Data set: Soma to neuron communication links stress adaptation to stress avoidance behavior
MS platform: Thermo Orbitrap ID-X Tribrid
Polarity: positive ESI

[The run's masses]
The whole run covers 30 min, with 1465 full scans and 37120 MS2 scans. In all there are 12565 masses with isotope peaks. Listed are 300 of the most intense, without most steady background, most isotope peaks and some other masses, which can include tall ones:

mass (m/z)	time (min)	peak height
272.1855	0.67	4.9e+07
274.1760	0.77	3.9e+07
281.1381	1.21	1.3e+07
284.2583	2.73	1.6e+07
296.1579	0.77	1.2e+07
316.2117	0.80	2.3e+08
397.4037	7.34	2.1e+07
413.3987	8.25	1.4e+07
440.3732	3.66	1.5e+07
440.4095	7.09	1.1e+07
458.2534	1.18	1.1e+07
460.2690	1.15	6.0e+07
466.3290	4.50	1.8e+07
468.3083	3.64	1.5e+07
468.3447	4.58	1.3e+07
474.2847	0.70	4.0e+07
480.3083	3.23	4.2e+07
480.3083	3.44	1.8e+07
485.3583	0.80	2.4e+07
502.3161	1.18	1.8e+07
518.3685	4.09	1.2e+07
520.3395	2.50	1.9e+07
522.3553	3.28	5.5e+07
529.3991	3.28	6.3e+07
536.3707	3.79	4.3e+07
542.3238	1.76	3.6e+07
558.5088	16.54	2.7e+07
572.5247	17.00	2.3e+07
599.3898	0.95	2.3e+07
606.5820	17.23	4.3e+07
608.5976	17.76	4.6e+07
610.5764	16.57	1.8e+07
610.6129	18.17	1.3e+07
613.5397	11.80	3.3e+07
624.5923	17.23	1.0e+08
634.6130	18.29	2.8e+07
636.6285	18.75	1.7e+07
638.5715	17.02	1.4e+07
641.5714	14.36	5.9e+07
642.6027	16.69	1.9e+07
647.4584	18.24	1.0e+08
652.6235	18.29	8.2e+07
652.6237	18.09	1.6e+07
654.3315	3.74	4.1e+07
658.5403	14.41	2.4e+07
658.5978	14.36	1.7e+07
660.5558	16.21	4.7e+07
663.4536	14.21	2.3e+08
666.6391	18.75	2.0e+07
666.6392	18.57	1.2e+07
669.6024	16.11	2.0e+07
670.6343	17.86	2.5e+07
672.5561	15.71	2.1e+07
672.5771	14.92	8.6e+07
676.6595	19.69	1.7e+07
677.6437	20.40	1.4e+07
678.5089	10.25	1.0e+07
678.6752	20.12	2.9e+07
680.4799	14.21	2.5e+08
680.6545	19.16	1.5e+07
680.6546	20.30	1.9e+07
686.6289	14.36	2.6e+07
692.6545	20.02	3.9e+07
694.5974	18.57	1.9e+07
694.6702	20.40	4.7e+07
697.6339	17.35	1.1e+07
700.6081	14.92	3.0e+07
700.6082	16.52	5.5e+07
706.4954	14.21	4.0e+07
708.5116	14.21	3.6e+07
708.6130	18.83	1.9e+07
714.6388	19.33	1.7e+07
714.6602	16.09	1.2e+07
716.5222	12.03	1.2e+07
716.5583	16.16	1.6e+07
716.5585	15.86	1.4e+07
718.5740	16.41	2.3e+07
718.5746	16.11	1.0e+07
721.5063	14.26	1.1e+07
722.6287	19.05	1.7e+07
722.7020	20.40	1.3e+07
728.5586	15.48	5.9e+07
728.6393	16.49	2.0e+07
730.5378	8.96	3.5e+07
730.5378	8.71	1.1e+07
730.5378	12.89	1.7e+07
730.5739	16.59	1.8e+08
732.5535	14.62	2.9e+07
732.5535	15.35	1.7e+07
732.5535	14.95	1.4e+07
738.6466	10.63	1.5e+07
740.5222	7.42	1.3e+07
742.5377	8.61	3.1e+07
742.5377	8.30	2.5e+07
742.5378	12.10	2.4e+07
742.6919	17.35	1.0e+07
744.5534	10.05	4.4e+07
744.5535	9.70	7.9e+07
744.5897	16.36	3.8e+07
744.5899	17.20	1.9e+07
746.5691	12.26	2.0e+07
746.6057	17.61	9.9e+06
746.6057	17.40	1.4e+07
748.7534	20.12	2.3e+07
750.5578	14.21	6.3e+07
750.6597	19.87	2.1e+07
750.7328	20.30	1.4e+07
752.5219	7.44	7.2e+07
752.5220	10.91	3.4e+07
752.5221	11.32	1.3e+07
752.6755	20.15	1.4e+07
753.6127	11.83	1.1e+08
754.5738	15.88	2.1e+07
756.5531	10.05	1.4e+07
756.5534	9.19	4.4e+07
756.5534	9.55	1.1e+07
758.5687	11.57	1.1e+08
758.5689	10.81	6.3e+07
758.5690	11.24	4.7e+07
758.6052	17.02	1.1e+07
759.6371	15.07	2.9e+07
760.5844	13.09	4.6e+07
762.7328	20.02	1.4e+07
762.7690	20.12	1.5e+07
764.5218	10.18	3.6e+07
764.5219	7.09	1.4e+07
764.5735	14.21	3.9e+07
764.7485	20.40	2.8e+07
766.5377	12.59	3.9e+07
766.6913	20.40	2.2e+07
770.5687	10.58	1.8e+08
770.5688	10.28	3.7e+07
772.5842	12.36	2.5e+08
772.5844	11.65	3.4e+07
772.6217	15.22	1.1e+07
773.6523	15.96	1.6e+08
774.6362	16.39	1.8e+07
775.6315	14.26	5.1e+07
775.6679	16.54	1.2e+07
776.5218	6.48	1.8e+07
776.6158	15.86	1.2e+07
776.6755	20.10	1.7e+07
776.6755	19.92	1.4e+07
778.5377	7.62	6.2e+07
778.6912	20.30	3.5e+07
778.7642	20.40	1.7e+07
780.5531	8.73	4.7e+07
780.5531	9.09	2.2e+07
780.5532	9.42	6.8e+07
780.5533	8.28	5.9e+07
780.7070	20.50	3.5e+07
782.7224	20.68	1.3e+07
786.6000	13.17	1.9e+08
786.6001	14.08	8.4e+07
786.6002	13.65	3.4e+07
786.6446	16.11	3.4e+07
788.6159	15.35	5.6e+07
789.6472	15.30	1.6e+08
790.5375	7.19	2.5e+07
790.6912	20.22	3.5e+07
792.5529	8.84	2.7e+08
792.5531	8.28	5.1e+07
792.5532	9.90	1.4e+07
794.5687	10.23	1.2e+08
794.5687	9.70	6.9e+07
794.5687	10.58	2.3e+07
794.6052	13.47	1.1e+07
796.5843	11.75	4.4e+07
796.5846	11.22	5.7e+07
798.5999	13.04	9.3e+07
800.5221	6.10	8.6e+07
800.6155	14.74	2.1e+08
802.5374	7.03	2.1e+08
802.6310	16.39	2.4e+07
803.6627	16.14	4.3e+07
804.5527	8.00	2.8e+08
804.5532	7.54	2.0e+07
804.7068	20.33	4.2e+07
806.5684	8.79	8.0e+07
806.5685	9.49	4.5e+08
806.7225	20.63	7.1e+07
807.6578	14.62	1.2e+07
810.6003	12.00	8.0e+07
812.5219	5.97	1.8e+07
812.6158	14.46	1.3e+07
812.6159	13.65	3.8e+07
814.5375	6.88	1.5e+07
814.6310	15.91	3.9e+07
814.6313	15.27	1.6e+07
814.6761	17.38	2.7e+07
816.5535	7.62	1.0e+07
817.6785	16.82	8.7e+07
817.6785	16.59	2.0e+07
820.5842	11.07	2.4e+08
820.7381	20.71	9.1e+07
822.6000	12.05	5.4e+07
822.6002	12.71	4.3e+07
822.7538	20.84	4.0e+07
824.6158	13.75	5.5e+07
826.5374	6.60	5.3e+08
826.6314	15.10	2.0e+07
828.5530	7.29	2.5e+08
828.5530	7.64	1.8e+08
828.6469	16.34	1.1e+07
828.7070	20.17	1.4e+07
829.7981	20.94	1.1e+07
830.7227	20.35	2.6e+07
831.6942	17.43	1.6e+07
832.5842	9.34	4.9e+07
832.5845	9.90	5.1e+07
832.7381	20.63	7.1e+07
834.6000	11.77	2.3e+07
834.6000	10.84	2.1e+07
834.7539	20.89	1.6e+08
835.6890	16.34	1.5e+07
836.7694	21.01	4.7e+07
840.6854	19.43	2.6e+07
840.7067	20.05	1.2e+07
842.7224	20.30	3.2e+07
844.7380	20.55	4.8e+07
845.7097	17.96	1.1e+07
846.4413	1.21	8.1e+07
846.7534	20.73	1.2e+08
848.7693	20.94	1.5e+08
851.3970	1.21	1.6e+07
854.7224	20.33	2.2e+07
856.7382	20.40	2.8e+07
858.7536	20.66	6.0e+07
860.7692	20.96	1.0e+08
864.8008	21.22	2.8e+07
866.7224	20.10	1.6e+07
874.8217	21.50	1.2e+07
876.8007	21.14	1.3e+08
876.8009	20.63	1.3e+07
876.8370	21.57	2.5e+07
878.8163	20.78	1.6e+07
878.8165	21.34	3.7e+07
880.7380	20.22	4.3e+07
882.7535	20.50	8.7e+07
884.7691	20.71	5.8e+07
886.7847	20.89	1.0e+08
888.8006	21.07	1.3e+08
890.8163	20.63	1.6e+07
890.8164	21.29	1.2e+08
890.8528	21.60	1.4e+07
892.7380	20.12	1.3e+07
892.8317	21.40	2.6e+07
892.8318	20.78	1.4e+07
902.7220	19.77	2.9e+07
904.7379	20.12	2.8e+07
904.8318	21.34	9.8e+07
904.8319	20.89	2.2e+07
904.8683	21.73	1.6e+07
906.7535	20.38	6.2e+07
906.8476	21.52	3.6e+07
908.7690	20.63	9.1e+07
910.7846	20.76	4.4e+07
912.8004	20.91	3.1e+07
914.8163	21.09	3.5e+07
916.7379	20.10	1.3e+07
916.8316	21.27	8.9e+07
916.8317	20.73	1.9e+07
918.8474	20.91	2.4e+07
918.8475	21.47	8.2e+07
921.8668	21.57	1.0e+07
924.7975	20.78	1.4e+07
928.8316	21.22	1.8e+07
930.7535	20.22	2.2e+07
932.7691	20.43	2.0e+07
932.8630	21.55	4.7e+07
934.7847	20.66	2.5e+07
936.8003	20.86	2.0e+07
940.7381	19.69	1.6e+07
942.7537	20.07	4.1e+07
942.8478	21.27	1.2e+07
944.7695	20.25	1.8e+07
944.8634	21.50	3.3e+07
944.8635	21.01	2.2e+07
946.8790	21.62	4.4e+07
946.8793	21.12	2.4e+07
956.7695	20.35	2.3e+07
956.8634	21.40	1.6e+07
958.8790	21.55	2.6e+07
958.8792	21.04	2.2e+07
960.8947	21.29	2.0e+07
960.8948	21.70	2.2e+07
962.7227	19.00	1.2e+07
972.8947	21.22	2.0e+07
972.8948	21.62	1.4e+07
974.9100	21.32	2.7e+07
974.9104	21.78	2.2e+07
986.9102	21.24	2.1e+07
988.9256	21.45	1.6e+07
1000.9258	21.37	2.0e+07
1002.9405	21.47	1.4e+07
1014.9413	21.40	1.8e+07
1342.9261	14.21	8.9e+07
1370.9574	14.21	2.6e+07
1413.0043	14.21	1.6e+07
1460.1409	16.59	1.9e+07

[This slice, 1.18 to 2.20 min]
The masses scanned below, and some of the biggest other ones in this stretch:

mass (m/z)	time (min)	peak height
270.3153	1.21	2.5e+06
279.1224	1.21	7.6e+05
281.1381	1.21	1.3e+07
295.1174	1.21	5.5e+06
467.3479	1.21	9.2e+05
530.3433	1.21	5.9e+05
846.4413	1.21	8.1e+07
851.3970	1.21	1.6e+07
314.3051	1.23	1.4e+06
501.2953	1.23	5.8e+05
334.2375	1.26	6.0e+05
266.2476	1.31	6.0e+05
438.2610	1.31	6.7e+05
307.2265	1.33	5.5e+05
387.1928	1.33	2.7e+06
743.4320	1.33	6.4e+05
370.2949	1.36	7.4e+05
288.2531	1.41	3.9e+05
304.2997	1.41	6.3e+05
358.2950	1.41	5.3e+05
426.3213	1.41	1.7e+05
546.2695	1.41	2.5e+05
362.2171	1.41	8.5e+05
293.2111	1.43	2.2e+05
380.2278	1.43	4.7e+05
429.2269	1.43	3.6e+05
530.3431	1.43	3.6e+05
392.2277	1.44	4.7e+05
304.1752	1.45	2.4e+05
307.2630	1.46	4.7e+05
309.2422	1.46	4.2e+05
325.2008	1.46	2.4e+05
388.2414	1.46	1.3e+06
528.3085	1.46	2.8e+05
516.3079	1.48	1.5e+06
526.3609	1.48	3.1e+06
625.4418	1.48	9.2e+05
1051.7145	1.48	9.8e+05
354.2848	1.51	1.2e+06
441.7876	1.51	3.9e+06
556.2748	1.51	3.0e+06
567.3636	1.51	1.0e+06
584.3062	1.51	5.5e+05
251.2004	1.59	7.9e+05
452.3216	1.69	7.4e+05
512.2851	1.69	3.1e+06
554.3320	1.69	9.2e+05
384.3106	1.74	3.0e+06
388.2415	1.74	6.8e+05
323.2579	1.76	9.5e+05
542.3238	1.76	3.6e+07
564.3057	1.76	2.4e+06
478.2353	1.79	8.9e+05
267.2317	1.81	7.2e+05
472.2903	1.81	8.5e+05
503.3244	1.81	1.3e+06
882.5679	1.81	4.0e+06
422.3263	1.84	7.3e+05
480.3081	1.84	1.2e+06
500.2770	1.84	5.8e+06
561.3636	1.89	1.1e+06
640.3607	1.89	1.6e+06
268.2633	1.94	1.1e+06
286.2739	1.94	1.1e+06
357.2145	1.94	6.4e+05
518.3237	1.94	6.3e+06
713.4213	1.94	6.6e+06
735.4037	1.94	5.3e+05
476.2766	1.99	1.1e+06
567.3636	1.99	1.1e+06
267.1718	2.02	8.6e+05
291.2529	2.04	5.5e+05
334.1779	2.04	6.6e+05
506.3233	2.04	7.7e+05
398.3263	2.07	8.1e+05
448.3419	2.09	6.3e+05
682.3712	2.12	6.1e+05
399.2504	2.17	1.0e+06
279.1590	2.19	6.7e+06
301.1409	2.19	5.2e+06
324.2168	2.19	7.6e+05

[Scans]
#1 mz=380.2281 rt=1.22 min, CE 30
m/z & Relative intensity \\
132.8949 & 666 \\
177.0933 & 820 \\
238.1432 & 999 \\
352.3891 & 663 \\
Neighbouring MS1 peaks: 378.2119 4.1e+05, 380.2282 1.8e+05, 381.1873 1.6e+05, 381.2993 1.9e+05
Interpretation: Best ion formula, uncertain: C17H34NO8+. This ion alone may not settle the call. Much of the strong signal is not assigned to this ion.

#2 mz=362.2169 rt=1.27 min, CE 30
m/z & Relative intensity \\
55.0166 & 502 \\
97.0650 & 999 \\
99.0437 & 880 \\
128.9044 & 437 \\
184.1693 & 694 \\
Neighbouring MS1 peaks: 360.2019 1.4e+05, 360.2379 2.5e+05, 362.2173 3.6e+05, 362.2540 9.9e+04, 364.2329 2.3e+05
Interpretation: Peaks explained: 184.1693 C11H22NO+, 99.0437 C5H7O2+, 97.0650 C6H9O+. Best ion formula, uncertain: C17H32NO7+.

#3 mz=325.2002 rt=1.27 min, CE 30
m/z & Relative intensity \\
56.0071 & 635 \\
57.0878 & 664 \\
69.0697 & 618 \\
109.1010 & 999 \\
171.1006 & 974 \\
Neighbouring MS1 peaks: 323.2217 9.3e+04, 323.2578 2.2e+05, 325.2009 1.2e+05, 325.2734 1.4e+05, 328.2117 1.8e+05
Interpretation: Likely formula C18H28O5 ([M+H]+, ion C18H29O5+). This scan alone may not settle the call. The spectrum may be mixed.
Chance of each structure for C18H28O5 [M+H]+: Hymeglusin, CC(=CC(=O)O)C=C(C)CC(C)CCCCC1OC(=O)C1CO 0.21; CC(C)=CCCC(C)=CCCC(C)=CCOC(C(=O)O)C(=O)O 0.05; CC1CCC(O)(C(C)C)C2C=C(COC(=O)CC(=O)O)CCC12 0.03; none of these 0.71

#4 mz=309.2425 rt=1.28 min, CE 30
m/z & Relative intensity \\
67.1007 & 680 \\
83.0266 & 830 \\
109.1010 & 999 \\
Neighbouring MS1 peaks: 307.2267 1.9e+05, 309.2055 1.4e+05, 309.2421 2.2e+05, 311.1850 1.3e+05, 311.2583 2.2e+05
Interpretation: Composition C19H33O3+; not identified further. This scan alone may not settle the call.

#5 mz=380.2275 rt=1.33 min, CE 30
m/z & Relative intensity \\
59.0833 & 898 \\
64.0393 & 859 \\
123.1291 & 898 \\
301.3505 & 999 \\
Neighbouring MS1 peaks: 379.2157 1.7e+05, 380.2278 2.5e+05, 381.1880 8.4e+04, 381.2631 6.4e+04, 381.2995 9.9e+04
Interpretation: Best ion formula, uncertain: C17H34NO8+. This ion alone may not settle the call. Much of the strong signal is not assigned to this ion.

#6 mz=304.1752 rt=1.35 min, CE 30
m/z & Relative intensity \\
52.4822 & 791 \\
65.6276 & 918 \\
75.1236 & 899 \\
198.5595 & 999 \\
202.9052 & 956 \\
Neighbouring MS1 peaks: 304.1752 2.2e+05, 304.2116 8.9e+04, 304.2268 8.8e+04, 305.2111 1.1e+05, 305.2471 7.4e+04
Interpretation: Best ion formula, uncertain: C14H26NO6+. This scan alone may not settle the call. Much of the strong signal is not assigned to this ion. The spectrum may be mixed.

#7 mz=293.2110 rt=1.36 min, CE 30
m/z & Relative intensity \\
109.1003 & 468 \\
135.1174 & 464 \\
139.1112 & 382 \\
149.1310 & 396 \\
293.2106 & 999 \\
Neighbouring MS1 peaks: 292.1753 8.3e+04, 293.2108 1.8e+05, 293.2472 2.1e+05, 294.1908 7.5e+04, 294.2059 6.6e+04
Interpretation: Best ion formula, uncertain: C18H29O3+. This scan alone may not settle the call. The spectrum may be mixed.
Chance of each structure for C18H28O3 [M+H]+: CC1C(C)C2OC1C1C3OC(CC3C3(O)CCCC3)C21C 0.07; none of these 0.93

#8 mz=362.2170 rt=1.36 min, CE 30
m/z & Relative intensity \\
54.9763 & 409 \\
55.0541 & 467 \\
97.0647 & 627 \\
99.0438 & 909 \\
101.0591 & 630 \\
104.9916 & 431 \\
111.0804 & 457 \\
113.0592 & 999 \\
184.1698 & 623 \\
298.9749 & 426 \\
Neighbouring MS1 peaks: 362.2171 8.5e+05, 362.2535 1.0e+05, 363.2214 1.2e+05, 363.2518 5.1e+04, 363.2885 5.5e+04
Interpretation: Composition C17H32NO7+; not identified further. This scan alone may not settle the call.

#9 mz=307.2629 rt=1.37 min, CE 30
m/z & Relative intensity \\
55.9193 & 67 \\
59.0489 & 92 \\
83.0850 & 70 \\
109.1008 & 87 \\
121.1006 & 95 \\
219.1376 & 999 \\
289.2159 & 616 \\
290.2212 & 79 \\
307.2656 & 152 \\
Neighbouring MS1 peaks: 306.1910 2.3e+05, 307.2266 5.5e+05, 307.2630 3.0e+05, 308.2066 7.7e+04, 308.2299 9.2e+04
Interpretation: Composition C20H35O2+; not identified further. This scan alone may not settle the call. Much of the strong signal is not assigned to this ion. The spectrum may be mixed.

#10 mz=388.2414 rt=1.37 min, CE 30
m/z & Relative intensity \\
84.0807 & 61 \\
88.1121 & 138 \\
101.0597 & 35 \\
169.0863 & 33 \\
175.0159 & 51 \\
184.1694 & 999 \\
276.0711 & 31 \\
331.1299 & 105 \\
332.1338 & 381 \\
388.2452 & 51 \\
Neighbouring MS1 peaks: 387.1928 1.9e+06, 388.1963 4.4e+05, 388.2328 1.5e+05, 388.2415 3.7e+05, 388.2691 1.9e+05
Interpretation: Fragments with one fitting formula: 88.1121 C5H14N+, 84.0807 C5H10N+. Formula: undetermined. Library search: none. The spectrum may be mixed.

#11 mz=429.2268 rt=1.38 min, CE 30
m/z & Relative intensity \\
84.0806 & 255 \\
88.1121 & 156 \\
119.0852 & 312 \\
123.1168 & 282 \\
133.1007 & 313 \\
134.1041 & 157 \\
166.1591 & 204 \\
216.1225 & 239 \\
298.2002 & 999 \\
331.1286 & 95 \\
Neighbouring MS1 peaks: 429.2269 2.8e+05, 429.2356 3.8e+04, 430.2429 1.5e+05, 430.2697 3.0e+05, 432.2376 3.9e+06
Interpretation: Fragments with one fitting formula: 166.1591 C11H20N+, 133.1007 C10H13+, 123.1168 C9H15+, 119.0852 C9H11+, 84.0806 C5H10N+. Possible markers: 84.0806 (lysine or pipecolate immonium). Formula: undetermined. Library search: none.

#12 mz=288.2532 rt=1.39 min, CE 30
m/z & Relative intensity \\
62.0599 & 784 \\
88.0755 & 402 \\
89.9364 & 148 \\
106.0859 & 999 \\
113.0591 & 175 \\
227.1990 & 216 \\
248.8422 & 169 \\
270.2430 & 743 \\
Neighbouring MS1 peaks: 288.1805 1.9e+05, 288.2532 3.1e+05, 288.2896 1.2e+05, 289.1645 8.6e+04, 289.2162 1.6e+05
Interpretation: Precursor loses H2O to 270.2430. Assigned ions: 270.2430 C16H32NO2+, 106.0859 C4H12NO2+, 62.0599 C2H8NO+. Likely Lauryl diethanolamide, CCCCCCCCCCCC(=O)N(CCO)CCO or a close isomer (C16H33NO3, [M+H]+). Likely class: Fatty Acyls. The spectrum may be mixed.

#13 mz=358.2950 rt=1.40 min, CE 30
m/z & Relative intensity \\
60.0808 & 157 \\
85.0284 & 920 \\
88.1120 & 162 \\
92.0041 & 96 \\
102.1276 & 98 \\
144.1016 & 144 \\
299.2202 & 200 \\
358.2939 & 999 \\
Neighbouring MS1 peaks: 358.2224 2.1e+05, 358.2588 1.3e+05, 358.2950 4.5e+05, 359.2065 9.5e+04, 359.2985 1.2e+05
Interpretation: Composition C20H40NO4+; not identified further. Likely class: Fatty Acyls.

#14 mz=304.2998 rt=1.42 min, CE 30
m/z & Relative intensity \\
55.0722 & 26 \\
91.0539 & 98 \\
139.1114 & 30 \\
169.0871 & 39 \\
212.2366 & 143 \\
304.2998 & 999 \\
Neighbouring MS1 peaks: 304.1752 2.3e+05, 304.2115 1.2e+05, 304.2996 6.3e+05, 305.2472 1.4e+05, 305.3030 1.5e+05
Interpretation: Peaks explained: 212.2366 C14H30N+, 91.0539 C7H7+. Composition C21H38N+; not identified further. Likely class: Benzene and substituted derivatives.

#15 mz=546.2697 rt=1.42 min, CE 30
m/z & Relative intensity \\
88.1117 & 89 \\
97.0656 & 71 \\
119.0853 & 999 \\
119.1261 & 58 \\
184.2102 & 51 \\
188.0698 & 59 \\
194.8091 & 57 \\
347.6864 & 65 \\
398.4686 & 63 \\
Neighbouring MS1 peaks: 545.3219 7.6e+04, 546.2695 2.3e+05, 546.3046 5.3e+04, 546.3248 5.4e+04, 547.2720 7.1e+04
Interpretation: Candidate ion formulas, none certain: C29H40NO9+ 0.66. If C29H40NO9+: peaks explained: 188.0698 C11H10NO2+, 119.0853 C9H11+. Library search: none.

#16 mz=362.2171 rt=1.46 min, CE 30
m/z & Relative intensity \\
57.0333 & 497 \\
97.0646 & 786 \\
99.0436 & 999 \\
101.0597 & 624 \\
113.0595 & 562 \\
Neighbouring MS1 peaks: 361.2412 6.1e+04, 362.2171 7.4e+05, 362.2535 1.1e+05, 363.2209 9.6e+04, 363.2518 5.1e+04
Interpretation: Composition C17H32NO7+; not identified further.

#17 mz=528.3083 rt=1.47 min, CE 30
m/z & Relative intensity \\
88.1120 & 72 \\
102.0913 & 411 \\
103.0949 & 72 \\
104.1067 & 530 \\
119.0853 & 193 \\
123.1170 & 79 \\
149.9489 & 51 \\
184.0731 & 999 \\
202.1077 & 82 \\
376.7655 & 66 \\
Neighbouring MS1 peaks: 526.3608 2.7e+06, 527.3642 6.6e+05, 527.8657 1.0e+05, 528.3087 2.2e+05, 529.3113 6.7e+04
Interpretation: [M+H]+ of LPC 19:5, C27H46NO7P (rule-based lipid annotation).

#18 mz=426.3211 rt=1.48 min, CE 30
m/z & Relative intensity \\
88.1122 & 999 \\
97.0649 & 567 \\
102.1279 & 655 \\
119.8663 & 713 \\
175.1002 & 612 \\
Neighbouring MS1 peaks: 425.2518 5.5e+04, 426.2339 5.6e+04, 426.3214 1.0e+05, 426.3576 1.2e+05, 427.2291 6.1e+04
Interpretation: Assigned ions: 102.1279 C6H16N+, 97.0649 C6H9O+, 88.1122 C5H14N+. Composition C24H44NO5+; not identified further.

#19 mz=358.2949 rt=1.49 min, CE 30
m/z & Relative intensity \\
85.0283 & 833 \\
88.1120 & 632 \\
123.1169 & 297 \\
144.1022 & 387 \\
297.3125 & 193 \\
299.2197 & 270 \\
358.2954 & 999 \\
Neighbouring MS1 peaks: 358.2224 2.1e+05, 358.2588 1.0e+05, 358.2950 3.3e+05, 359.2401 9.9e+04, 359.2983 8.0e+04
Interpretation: Peaks explained: 144.1022 C7H14NO2+, 88.1120 C5H14N+, 85.0283 C4H5O2+. Composition C20H40NO4+; not identified further. Likely class: Fatty Acyls.

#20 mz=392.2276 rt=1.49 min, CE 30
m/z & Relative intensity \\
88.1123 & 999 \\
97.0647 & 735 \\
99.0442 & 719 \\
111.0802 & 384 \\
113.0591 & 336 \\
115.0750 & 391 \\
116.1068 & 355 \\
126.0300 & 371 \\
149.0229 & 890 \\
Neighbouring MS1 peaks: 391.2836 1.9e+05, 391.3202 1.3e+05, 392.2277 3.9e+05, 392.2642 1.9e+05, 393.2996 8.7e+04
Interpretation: Fragment formulas: 149.0229 C8H5O3+, 97.0647 C6H9O+. Best ion formula, uncertain: C18H34NO8+. The spectrum may be mixed.

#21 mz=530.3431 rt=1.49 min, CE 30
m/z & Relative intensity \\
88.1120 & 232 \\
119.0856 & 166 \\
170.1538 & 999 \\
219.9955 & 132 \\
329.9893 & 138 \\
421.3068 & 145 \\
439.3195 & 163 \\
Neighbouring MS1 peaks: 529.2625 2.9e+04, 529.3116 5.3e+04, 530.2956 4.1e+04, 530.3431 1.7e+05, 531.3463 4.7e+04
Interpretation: Fragments with one fitting formula: 170.1538 C10H20NO+, 119.0856 C9H11+, 88.1120 C5H14N+. Formula: undetermined. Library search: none.

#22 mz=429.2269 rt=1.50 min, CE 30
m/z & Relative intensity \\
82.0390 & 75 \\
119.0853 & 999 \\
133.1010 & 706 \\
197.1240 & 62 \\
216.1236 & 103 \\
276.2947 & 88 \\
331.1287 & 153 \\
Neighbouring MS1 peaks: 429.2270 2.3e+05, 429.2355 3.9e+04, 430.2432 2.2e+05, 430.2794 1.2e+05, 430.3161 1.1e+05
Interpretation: Fragments: 133.1010 C10H13+, 119.0853 C9H11+. Best ion formula, uncertain: C25H33O6+. The spectrum may be mixed.

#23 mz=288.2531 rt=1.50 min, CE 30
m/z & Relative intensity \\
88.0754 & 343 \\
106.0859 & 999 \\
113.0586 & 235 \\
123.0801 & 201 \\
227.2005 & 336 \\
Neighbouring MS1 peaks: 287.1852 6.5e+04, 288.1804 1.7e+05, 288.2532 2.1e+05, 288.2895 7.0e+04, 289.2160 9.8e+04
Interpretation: Fragment formulas: 227.2005 C14H27O2+, 113.0586 C6H9O2+, 106.0859 C4H12NO2+, 88.0754 C4H10NO+. Likely Lauryl diethanolamide, CCCCCCCCCCCC(=O)N(CCO)CCO or a close isomer (C16H33NO3, [M+H]+). The spectrum may be mixed.
Chance of each structure for C16H33NO3 [M+H]+: Lauryl diethanolamide, CCCCCCCCCCCC(=O)N(CCO)CCO 0.49; none of these 0.51

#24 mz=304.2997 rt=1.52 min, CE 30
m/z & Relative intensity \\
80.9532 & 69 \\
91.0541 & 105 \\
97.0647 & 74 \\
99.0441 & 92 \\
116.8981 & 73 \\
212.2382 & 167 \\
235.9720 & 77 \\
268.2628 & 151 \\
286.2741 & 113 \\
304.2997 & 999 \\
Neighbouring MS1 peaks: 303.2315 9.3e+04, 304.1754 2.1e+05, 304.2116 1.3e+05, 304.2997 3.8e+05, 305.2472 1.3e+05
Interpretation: Composition C21H38N+; not identified further. This scan alone may not settle the call. The spectrum may be mixed.

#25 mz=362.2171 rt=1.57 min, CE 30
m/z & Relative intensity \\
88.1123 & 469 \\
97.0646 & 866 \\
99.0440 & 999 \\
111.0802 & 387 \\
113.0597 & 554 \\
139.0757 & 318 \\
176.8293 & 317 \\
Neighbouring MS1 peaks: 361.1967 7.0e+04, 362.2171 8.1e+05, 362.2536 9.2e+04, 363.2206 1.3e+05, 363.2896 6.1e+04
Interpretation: Assigned ions: 113.0597 C6H9O2+, 111.0802 C7H11O+, 99.0440 C5H7O2+, 97.0646 C6H9O+. Composition C17H32NO7+; not identified further.

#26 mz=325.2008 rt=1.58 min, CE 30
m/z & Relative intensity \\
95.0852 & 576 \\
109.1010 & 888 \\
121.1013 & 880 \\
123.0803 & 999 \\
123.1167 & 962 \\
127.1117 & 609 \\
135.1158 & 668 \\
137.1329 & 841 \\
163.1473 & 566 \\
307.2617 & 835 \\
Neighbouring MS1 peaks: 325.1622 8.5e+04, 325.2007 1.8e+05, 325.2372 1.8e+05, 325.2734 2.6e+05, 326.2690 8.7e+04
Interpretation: Peaks explained: 137.1329 C10H17+, 135.1158 C10H15+, 123.1167 C9H15+, 123.0803 C8H11O+, 121.1013 C9H13+, 109.1010 C8H13+. Composition C18H29O5+; not identified further.

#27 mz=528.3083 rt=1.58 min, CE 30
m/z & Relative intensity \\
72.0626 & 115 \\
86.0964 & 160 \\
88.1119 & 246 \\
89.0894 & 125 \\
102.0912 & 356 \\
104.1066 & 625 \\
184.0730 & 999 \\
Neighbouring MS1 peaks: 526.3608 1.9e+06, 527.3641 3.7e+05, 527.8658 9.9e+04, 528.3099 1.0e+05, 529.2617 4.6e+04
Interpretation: Candidate ion formulas, none certain: C27H47NO7P+ 0.80; C32H43NNaO4+ 0.09. If right, neutral C27H46NO7P, [M+H]+. If C27H47NO7P+: assigned ions: 184.0730 C5H15NO4P+, 104.1066 C5H14NO+, 102.0912 C5H12NO+, 88.1119 C5H14N+, 86.0964 C5H12N+. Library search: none. The spectrum may be mixed.

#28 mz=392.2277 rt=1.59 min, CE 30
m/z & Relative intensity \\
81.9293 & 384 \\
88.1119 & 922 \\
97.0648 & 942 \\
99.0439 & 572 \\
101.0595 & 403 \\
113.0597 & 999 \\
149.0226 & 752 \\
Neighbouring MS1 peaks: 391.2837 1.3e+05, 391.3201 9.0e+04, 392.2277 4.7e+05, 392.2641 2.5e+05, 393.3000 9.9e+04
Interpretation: Peaks explained: 149.0226 C8H5O3+, 113.0597 C6H9O2+, 97.0648 C6H9O+, 88.1119 C5H14N+. Best ion formula, uncertain: C18H34NO8+.

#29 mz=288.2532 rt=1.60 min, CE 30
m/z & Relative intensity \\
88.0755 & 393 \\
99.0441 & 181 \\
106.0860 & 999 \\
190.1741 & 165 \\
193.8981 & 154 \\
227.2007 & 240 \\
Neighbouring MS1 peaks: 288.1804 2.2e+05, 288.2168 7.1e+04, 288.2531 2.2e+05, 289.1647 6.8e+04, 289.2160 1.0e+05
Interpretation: Fragment formulas: 227.2007 C14H27O2+, 106.0860 C4H12NO2+, 99.0441 C5H7O2+, 88.0755 C4H10NO+. Lauryl diethanolamide, CCCCCCCCCCCC(=O)N(CCO)CCO or a close isomer (C16H33NO3, [M+H]+). Likely class: Fatty Acyls.
Chance of each structure for C16H33NO3 [M+H]+: Lauryl diethanolamide, CCCCCCCCCCCC(=O)N(CCO)CCO 0.15; none of these 0.85

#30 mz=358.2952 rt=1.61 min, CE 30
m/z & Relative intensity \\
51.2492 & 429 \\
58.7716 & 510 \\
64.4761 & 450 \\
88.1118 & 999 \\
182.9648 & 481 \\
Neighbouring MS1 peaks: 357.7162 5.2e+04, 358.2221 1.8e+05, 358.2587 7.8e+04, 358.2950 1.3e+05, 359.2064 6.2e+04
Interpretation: Best ion formula, uncertain: C20H40NO4+. This scan alone may not settle the call. Much of the strong signal is not assigned to this ion. The spectrum may be mixed.

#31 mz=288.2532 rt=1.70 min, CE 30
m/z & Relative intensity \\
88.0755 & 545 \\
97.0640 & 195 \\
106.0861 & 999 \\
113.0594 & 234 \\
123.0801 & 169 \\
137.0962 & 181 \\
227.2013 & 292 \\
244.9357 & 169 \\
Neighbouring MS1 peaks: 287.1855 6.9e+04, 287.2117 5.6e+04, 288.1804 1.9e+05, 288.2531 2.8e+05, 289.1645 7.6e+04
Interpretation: Peaks explained: 137.0962 C9H13O+, 123.0801 C8H11O+, 113.0594 C6H9O2+, 106.0861 C4H12NO2+, 97.0640 C6H9O+, 88.0755 C4H10NO+. Lauryl diethanolamide, CCCCCCCCCCCC(=O)N(CCO)CCO or a close isomer (C16H33NO3, [M+H]+). Likely class: Fatty Acyls.
Chance of each structure for C16H33NO3 [M+H]+: Lauryl diethanolamide, CCCCCCCCCCCC(=O)N(CCO)CCO 0.15; none of these 0.85

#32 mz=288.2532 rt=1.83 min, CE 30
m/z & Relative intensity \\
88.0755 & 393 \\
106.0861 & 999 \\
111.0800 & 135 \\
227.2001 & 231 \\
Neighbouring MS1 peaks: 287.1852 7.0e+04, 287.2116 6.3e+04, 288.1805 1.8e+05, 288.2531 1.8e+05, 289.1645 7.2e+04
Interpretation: Fragments: 227.2001 C14H27O2+, 111.0800 C7H11O+, 106.0861 C4H12NO2+, 88.0755 C4H10NO+. Lauryl diethanolamide, CCCCCCCCCCCC(=O)N(CCO)CCO or a close isomer (C16H33NO3, [M+H]+). Likely class: Fatty Acyls.
Chance of each structure for C16H33NO3 [M+H]+: Lauryl diethanolamide, CCCCCCCCCCCC(=O)N(CCO)CCO 0.16; none of these 0.84

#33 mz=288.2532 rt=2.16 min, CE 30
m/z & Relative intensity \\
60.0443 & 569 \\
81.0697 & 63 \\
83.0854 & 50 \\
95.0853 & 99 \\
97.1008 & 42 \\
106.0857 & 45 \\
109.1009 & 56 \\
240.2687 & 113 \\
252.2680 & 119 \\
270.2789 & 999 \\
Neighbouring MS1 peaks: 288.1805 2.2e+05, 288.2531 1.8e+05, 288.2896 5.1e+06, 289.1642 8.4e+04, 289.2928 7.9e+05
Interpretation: Composition C16H34NO3+; not identified further. Much of the strong signal is not assigned to this ion. The spectrum may be mixed.

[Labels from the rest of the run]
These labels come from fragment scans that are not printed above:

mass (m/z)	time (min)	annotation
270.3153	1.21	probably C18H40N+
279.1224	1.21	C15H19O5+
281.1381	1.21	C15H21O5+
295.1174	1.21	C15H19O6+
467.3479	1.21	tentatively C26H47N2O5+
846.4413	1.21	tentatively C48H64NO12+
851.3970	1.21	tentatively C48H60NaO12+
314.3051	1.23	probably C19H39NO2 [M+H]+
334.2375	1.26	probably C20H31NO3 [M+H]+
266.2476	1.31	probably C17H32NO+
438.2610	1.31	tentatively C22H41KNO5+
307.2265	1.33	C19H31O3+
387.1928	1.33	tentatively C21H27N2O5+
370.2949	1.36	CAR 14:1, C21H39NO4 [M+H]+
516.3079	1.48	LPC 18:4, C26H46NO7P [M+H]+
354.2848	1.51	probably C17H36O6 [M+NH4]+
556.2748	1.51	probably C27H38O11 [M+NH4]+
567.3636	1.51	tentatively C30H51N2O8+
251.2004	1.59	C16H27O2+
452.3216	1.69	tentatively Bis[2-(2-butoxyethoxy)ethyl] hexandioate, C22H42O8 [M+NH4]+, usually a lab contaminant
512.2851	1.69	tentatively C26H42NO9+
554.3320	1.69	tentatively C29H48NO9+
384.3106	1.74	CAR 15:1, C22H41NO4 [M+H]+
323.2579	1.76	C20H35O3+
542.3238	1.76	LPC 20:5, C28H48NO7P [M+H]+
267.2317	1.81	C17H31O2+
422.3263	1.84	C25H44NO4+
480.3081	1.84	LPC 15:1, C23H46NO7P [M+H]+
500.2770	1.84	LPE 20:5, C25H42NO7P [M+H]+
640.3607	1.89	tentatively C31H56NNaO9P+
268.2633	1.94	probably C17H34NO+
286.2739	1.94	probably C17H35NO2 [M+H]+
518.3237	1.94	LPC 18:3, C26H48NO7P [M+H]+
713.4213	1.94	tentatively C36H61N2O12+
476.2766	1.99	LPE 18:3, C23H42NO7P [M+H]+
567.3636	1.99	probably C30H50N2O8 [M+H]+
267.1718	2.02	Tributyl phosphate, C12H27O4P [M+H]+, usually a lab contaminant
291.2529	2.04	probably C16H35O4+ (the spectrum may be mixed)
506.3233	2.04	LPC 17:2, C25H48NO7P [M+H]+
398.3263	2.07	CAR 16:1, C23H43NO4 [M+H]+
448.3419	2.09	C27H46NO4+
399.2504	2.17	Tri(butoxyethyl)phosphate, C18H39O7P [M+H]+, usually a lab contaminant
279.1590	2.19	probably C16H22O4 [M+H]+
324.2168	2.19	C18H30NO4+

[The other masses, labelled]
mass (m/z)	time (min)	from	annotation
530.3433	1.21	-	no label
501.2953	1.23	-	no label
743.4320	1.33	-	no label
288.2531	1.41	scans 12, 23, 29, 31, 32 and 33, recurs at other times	likely Lauryl diethanolamide or an isomer, C16H33NO3 [M+H]+ (the spectrum may be mixed), usually a lab contaminant (perhaps background, or a peak's tail)
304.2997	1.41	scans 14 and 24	C21H38N+
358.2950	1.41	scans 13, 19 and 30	C20H40NO4+
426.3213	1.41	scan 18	C24H44NO5+
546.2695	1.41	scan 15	no label
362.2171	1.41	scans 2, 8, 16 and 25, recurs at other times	tentatively C17H32NO7+ (perhaps background, or a peak's tail)
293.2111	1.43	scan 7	tentatively C18H29O3+ (the spectrum may be mixed)
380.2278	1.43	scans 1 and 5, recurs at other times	tentatively C17H34NO8+ (the spectrum may be mixed) (perhaps background, or a peak's tail)
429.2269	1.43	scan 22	tentatively C25H33O6+ (the spectrum may be mixed)
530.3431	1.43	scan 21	no label
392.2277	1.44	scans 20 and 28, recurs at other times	tentatively C18H34NO8+ (the spectrum may be mixed) (perhaps background, or a peak's tail)
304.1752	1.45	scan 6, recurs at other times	tentatively C14H26NO6+ (the spectrum may be mixed) (perhaps background, or a peak's tail)
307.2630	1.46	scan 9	probably C20H35O2+ (the spectrum may be mixed)
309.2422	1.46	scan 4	probably C19H33O3+
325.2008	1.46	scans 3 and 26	probably C18H28O5 [M+H]+ (the spectrum may be mixed)
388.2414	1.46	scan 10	no label
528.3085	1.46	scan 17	LPC 19:5, C27H46NO7P [M+H]+
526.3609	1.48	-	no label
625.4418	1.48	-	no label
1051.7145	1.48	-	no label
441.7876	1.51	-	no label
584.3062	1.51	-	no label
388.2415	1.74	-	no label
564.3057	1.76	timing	probably [M+Na]+ of the molecule that gives 542.3238 (LPC 20:5)
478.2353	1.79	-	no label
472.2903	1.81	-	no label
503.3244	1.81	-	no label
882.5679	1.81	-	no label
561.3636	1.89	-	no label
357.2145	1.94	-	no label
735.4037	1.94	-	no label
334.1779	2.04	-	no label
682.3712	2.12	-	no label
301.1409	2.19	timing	probably [M+Na]+ of the molecule that gives 279.1590 (C16H22O4)

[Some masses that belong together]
- At 1.76 min, 2 masses probably come from one molecule, LPC 20:5 (C28H48NO7P): 542.3238 [M+H]+ and 564.3057 [M+Na]+.
- At 2.19 min, 2 masses probably come from one molecule, C16H22O4: 279.1590 [M+H]+ and 301.1409 [M+Na]+.